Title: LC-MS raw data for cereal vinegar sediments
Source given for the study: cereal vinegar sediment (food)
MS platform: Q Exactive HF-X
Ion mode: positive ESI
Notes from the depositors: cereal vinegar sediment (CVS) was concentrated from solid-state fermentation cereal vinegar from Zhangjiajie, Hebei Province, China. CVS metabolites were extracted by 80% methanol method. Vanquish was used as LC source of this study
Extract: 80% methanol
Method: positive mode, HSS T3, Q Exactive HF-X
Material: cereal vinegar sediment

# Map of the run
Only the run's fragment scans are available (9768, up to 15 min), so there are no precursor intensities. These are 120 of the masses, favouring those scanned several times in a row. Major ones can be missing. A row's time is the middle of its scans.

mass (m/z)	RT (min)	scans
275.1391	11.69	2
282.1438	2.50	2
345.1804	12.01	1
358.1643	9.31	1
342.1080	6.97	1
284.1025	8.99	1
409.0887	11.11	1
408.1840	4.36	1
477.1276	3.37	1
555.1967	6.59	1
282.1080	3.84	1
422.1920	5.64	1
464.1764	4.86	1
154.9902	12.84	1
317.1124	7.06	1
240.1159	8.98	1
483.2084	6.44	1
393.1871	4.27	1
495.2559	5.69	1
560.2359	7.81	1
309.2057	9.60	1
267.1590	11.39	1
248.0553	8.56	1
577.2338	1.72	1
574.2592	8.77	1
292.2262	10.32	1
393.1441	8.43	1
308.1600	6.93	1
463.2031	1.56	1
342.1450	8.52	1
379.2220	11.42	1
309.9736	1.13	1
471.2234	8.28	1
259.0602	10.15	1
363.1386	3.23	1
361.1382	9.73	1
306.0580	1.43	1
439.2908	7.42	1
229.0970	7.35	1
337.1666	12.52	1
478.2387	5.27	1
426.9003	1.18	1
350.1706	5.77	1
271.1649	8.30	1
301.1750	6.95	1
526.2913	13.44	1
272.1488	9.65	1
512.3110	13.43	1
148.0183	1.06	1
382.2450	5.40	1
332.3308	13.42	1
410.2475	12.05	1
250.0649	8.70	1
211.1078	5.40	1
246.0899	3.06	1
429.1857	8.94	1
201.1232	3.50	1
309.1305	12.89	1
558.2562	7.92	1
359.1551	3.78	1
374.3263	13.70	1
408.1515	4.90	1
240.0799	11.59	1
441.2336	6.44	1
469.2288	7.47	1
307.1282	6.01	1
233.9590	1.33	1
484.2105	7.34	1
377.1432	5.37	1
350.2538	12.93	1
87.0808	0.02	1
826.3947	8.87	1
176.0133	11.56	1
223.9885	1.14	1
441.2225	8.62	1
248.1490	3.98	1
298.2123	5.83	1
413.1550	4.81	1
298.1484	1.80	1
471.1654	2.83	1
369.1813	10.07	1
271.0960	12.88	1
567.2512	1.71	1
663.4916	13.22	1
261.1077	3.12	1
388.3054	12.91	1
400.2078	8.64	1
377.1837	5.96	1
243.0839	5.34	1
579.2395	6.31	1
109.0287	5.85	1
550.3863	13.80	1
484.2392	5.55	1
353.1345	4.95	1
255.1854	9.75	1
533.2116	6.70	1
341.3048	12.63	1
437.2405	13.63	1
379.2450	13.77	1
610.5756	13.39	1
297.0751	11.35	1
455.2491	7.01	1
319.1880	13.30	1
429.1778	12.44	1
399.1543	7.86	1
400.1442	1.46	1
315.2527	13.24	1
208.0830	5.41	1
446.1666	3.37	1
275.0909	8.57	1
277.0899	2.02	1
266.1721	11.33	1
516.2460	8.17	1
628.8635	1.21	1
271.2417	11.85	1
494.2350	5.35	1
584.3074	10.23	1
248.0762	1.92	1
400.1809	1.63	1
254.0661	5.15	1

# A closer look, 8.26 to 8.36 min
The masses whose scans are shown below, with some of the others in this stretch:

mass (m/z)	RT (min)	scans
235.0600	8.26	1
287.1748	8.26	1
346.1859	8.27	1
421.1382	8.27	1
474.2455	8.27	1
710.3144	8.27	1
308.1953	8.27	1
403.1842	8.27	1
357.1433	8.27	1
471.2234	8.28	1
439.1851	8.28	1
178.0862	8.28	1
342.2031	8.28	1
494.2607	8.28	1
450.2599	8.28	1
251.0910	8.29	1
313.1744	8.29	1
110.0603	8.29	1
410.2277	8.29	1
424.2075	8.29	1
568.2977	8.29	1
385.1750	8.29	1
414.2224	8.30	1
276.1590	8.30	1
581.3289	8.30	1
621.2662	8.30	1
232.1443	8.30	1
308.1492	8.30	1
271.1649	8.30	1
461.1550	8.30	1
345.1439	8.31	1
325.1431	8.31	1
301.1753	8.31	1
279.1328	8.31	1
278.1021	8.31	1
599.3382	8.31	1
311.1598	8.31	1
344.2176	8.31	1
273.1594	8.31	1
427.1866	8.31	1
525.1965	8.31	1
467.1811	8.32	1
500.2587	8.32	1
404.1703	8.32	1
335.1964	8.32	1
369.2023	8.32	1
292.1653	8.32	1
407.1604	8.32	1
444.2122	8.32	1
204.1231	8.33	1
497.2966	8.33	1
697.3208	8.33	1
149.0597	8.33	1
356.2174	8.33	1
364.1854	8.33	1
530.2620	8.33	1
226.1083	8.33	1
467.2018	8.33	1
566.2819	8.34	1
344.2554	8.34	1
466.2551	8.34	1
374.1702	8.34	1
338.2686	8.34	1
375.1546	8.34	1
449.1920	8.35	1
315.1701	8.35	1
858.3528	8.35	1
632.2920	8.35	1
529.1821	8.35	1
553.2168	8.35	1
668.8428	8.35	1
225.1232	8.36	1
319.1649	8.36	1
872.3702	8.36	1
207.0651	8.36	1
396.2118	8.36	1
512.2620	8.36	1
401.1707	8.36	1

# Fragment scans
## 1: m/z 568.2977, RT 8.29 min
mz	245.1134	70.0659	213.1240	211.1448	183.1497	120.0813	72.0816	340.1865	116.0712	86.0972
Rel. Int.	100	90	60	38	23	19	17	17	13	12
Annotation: Small ions: 120.0813 C8H10N+, 116.0712 C5H10NO2+, 86.0972 C5H12N+, 72.0816 C4H10N+, 70.0659 C4H8N+.

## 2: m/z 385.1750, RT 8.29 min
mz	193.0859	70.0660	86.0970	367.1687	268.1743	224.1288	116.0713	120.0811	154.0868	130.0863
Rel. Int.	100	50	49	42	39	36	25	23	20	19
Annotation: Small ions: 154.0868 C8H12NO2+, 130.0863 C6H12NO2+, 120.0811 C8H10N+, 116.0713 C5H10NO2+, 86.0970 C5H12N+.

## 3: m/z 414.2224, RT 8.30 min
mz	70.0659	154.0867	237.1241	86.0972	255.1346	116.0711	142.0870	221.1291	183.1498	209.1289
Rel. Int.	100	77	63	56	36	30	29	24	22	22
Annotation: Small ions: 154.0867 C8H12NO2+, 142.0870 C7H12NO2+, 116.0711 C5H10NO2+, 86.0972 C5H12N+, 70.0659 C4H8N+. Ranked ion formulas (unconfirmed): C19H32N3O7+ 0.12.

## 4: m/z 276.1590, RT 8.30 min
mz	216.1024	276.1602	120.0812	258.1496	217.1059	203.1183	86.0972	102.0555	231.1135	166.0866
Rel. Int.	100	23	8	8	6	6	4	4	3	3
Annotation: C16H22NO3+; most likely C16H21NO3 as [M+H]+. No structure assigned.
Peak assignments: 86.0972 C5H12N+; 120.0812 C8H10N+; 216.1024 C13H14NO2+ loss of C3H8O; 258.1496 C16H20NO2+ loss of H2O; 276.1602 precursor

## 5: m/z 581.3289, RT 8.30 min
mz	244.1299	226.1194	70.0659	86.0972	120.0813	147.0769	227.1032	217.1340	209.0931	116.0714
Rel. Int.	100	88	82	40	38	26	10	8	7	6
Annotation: Ion formula probably C27H45N6O8+. This spectrum alone may not be enough to confirm it.
Peak assignments: 70.0659 C4H8N+; 86.0972 C5H12N+; 116.0714 C5H10NO2+; 120.0813 C8H10N+; 147.0769 C5H11N2O3+; 209.0931 C10H13N2O3+; 217.1340 C13H17N2O+; 226.1194 C10H16N3O3+; 227.1032 C10H15N2O4+; 244.1299 C10H18N3O4+

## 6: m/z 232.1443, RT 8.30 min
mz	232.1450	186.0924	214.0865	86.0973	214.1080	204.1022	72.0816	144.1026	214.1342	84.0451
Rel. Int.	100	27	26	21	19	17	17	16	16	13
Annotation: Ion formula probably C13H18N3O+.

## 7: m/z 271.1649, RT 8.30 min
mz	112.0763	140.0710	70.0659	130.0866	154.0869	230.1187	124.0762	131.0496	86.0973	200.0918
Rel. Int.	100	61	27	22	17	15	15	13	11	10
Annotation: C13H23N2O4+; most likely C13H22N2O4 as [M+H]+. No structure assigned.
Peak assignments: 70.0659 C4H8N+; 86.0973 C5H12N+; 112.0763 C6H10NO+; 124.0762 C7H10NO+; 130.0866 C6H12NO2+; 131.0496 C9H7O+; 140.0710 C7H10NO2+; 154.0869 C8H12NO2+; 200.0918 C9H14NO4+ loss of C4H9N

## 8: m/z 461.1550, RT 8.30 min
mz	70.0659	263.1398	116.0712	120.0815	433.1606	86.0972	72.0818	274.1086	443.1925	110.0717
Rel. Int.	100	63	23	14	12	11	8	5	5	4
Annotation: Small ions: 120.0815 C8H10N+, 116.0712 C5H10NO2+, 86.0972 C5H12N+, 70.0659 C4H8N+.

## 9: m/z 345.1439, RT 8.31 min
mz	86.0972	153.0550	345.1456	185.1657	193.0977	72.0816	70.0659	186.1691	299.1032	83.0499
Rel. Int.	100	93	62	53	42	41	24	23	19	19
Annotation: Composition C18H21N2O5+; not identified further.
Peak assignments: 70.0659 C4H8N+; 72.0816 C4H10N+; 83.0499 C5H7O+; 86.0972 C5H12N+; 153.0550 C8H9O3+; 193.0977 C10H13N2O2+; 299.1032 C16H15N2O4+ loss of C2H6O; 345.1456 precursor

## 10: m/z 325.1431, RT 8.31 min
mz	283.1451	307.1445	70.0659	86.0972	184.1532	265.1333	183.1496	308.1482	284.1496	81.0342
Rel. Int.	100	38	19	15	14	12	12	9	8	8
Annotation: Small ions: 86.0972 C5H12N+, 81.0342 C5H5O+, 70.0659 C4H8N+.

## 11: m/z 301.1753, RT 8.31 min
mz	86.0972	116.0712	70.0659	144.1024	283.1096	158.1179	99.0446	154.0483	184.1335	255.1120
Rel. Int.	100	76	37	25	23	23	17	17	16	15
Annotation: C14H25N2O5+; most likely C14H24N2O5 as [M+H]+. No structure assigned. Class: Carboxylic acids and derivatives.
Peak assignments: 70.0659 C4H8N+; 86.0972 C5H12N+; 99.0446 C5H7O2+; 116.0712 C5H10NO2+; 144.1024 C7H14NO2+; 158.1179 C8H16NO2+; 184.1335 C10H18NO2+; 255.1120 C12H17NO5+•

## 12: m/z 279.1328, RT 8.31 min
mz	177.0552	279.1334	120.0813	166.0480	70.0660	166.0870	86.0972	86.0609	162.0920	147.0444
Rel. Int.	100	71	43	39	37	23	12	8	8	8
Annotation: Small ions: 166.0870 C9H12NO2+, 120.0813 C8H10N+, 86.0972 C5H12N+, 86.0609 C4H8NO+, 70.0660 C4H8N+.

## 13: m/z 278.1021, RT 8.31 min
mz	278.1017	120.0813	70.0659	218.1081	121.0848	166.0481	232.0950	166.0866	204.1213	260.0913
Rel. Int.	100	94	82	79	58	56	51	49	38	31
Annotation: Small ions: 120.0813 C8H10N+, 70.0659 C4H8N+.

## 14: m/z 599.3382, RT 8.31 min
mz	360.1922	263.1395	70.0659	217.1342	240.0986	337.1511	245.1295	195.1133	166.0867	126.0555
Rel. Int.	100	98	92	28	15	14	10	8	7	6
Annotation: Small ions: 126.0555 C6H8NO2+, 70.0659 C4H8N+.

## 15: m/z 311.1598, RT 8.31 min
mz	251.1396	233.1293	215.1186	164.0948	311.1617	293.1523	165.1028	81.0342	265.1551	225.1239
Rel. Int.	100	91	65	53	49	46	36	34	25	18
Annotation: C15H23N2O5+; most likely C15H22N2O5 as [M+H]+. No structure assigned.
Peak assignments: 81.0342 C5H5O+; 164.0948 C9H12N2O+•; 165.1028 C9H13N2O+; 215.1186 C13H15N2O+; 225.1239 C11H17N2O3+ loss of C4H6O2; 233.1293 C13H17N2O2+ loss of C2H6O3; 251.1396 C13H19N2O3+ loss of C2H4O2; 265.1551 C14H21N2O3+ loss of CH2O2; 311.1617 precursor

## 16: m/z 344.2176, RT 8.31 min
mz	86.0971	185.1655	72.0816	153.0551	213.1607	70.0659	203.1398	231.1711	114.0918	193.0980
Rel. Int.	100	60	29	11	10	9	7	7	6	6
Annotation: C16H30N3O5+; most likely C16H29N3O5 as [M+H]+. No structure assigned. Class: Carboxylic acids and derivatives.
Peak assignments: 70.0659 C4H8N+; 72.0816 C4H10N+; 86.0971 C5H12N+; 114.0918 C6H12NO+; 153.0551 C8H9O3+; 185.1655 C10H21N2O+; 203.1398 C9H19N2O3+; 213.1607 C11H21N2O2+; 231.1711 C11H23N2O3+

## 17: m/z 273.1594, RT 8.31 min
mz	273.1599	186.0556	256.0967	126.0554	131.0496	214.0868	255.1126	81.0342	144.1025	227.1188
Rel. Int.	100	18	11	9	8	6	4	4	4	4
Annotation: Likely metal adduct ion.

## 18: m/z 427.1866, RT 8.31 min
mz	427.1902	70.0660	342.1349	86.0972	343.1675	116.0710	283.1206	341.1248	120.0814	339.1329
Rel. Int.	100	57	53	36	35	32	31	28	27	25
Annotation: Ion formula probably C23H27N2O6+. This ion alone may not settle the call.
Peak assignments: 70.0660 C4H8N+; 86.0972 C5H12N+; 116.0710 C5H10NO2+; 120.0814 C8H10N+; 283.1206 C17H17NO3+•; 342.1349 C19H20NO5+ loss of C4H7NO; 343.1675 C19H23N2O4+ loss of C4H4O2; 427.1902 precursor

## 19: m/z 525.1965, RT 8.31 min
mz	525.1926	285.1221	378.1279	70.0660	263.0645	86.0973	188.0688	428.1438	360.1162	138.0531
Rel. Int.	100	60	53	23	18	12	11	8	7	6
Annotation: Small ions: 86.0973 C5H12N+, 70.0660 C4H8N+.

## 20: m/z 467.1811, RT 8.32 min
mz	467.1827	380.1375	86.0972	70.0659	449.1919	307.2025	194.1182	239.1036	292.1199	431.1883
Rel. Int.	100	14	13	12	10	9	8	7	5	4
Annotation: Small ions: 86.0972 C5H12N+, 70.0659 C4H8N+.

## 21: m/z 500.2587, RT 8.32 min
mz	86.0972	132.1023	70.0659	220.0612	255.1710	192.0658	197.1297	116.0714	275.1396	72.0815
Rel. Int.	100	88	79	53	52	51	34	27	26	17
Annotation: Small ions: 132.1023 C6H14NO2+, 116.0714 C5H10NO2+, 86.0972 C5H12N+, 72.0815 C4H10N+, 70.0659 C4H8N+.

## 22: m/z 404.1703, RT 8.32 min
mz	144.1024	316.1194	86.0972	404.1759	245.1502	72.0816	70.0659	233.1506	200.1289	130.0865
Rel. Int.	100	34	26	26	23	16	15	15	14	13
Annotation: Small ions: 144.1024 C7H14NO2+, 130.0865 C6H12NO2+, 86.0972 C5H12N+, 70.0659 C4H8N+.

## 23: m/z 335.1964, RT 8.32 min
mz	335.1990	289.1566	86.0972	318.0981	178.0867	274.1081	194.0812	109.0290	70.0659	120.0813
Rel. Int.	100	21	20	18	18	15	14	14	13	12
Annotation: Neutral losses: C2H6O to 289.1566. Small ions: 120.0813 C8H10N+, 109.0290 C6H5O2+, 86.0972 C5H12N+, 70.0659 C4H8N+.

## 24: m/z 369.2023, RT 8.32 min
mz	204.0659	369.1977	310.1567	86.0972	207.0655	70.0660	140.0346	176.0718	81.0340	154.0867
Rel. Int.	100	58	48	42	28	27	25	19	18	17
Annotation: Likely metal adduct ion.

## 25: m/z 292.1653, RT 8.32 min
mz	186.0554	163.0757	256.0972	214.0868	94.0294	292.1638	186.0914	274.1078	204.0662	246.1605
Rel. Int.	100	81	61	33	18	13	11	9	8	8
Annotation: Ion formula probably C15H22N3O3+. Some main peaks are unassigned, so the spectrum may be mixed.

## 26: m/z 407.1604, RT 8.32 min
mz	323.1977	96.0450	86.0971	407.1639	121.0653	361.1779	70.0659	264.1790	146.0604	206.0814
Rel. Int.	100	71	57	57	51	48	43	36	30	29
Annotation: Small ions: 121.0653 C8H9O+, 96.0450 C5H6NO+, 86.0971 C5H12N+, 70.0659 C4H8N+.

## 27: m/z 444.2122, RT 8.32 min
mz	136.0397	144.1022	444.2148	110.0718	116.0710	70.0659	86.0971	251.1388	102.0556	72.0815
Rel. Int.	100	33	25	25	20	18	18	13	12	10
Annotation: C23H30N3O6+; most likely C23H29N3O6 as [M+H]+. No structure assigned.
Peak assignments: 70.0659 C4H8N+; 72.0815 C4H10N+; 86.0971 C5H12N+; 102.0556 C4H8NO2+; 110.0718 C5H8N3+; 116.0710 C5H10NO2+; 136.0397 C7H6NO2+; 144.1022 C7H14NO2+; 444.2148 precursor

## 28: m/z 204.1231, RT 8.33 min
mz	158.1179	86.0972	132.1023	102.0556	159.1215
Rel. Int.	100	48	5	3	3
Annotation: Composition C9H18NO4+; not identified further. Class: Carboxylic acids and derivatives.
Peak assignments: 86.0972 C5H12N+; 132.1023 C6H14NO2+ loss of C3H4O2; 158.1179 C8H16NO2+ loss of CH2O2

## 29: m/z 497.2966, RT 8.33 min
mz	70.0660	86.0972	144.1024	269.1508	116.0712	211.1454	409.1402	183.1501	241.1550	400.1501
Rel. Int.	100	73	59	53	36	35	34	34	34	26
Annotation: Ion formula probably C24H41N4O7+.
Peak assignments: 70.0660 C4H8N+; 86.0972 C5H12N+; 116.0712 C5H10NO2+; 144.1024 C7H14NO2+; 183.1501 C10H19N2O+; 211.1454 C11H19N2O2+; 241.1550 C12H21N2O3+; 269.1508 C13H21N2O4+

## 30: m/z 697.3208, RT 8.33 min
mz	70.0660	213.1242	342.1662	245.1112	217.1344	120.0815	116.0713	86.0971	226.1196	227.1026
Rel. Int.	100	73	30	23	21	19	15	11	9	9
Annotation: Ion formula probably C34H45N6O10+.
Peak assignments: 70.0660 C4H8N+; 86.0971 C5H12N+; 116.0713 C5H10NO2+; 120.0815 C8H10N+; 213.1242 C10H17N2O3+; 217.1344 C13H17N2O+; 226.1196 C10H16N3O3+; 342.1662 C13H22N6O5+•

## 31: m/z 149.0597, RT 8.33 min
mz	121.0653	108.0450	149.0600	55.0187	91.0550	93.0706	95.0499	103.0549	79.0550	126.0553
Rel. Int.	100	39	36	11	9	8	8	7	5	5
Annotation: Composition C9H9O2+; not identified further.
Peak assignments: 55.0187 C3H3O+ loss of C6H6O; 79.0550 C6H7+ loss of C3H2O2; 91.0550 C7H7+ loss of C2H2O2; 93.0706 C7H9+ loss of C2O2; 95.0499 C6H7O+ loss of C3H2O; 103.0549 C8H7+ loss of CH2O2; 121.0653 C8H9O+ loss of CO; 149.0600 precursor

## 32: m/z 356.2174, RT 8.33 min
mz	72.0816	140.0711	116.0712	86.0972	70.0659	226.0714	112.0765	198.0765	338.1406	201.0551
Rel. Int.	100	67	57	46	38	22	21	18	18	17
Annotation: Ion formula probably C17H30N3O5+.
Peak assignments: 70.0659 C4H8N+; 72.0816 C4H10N+; 86.0972 C5H12N+; 112.0765 C6H10NO+; 116.0712 C5H10NO2+; 140.0711 C7H10NO2+; 198.0765 C9H12NO4+; 226.0714 C10H12NO5+

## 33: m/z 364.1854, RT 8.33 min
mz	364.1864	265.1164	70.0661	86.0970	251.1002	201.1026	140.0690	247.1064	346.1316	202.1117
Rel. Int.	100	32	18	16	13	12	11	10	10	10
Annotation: Small ions: 86.0970 C5H12N+.

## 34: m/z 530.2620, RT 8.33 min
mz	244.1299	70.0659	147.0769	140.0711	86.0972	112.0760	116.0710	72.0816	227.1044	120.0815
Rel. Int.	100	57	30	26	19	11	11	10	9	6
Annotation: Small ions: 147.0769 C5H11N2O3+, 140.0711 C7H10NO2+, 120.0815 C8H10N+, 116.0710 C5H10NO2+, 112.0760 C6H10NO+, 86.0972 C5H12N+, 72.0816 C4H10N+, 70.0659 C4H8N+.

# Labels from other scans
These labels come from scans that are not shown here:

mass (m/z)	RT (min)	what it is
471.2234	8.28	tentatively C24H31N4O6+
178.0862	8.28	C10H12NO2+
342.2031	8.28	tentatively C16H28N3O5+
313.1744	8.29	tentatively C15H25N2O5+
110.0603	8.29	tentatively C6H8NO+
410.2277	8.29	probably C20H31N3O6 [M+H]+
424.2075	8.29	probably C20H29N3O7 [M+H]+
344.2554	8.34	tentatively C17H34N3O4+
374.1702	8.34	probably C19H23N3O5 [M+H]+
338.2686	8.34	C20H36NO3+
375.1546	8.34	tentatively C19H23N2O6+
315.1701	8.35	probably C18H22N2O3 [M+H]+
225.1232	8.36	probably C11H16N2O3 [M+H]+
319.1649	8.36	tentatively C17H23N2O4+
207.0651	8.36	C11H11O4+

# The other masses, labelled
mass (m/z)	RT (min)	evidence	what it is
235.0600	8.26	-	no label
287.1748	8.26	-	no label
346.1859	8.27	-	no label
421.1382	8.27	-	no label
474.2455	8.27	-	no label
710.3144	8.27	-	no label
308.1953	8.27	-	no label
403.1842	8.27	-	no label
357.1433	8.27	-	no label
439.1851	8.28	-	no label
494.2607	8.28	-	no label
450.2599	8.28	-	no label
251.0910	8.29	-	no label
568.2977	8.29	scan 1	no label
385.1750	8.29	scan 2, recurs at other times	no label (perhaps background, or a peak's tail)
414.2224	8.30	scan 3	no label
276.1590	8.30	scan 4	probably C16H21NO3 [M+H]+
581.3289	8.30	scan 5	tentatively C27H45N6O8+
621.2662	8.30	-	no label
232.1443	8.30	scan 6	tentatively C13H18N3O+
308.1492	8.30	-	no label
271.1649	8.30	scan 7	probably C13H22N2O4 [M+H]+
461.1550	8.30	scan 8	no label
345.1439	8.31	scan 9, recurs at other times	C18H21N2O5+ (perhaps background, or a peak's tail)
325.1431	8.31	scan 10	no label
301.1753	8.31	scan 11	probably C14H24N2O5 [M+H]+
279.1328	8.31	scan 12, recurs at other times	no label (perhaps background, or a peak's tail)
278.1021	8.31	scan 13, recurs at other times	no label (perhaps background, or a peak's tail)
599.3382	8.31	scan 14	no label
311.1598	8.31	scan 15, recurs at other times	probably C15H22N2O5 [M+H]+ (perhaps background, or a peak's tail)
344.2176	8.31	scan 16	probably C16H29N3O5 [M+H]+
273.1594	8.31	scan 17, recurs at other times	probably a metal adduct ion (perhaps background, or a peak's tail)
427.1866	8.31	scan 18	tentatively C23H27N2O6+
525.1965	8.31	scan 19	no label
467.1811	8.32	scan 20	no label
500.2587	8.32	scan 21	no label
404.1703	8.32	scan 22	no label
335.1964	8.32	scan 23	no label
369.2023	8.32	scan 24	probably a metal adduct ion
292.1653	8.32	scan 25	tentatively C15H22N3O3+ (the spectrum may be mixed)
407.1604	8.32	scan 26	no label
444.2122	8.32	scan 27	probably C23H29N3O6 [M+H]+
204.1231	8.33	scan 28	C9H18NO4+
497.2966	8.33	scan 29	tentatively C24H41N4O7+
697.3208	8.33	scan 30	tentatively C34H45N6O10+
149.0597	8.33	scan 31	C9H9O2+
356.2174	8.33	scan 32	tentatively C17H30N3O5+
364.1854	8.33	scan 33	no label
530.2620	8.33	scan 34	no label
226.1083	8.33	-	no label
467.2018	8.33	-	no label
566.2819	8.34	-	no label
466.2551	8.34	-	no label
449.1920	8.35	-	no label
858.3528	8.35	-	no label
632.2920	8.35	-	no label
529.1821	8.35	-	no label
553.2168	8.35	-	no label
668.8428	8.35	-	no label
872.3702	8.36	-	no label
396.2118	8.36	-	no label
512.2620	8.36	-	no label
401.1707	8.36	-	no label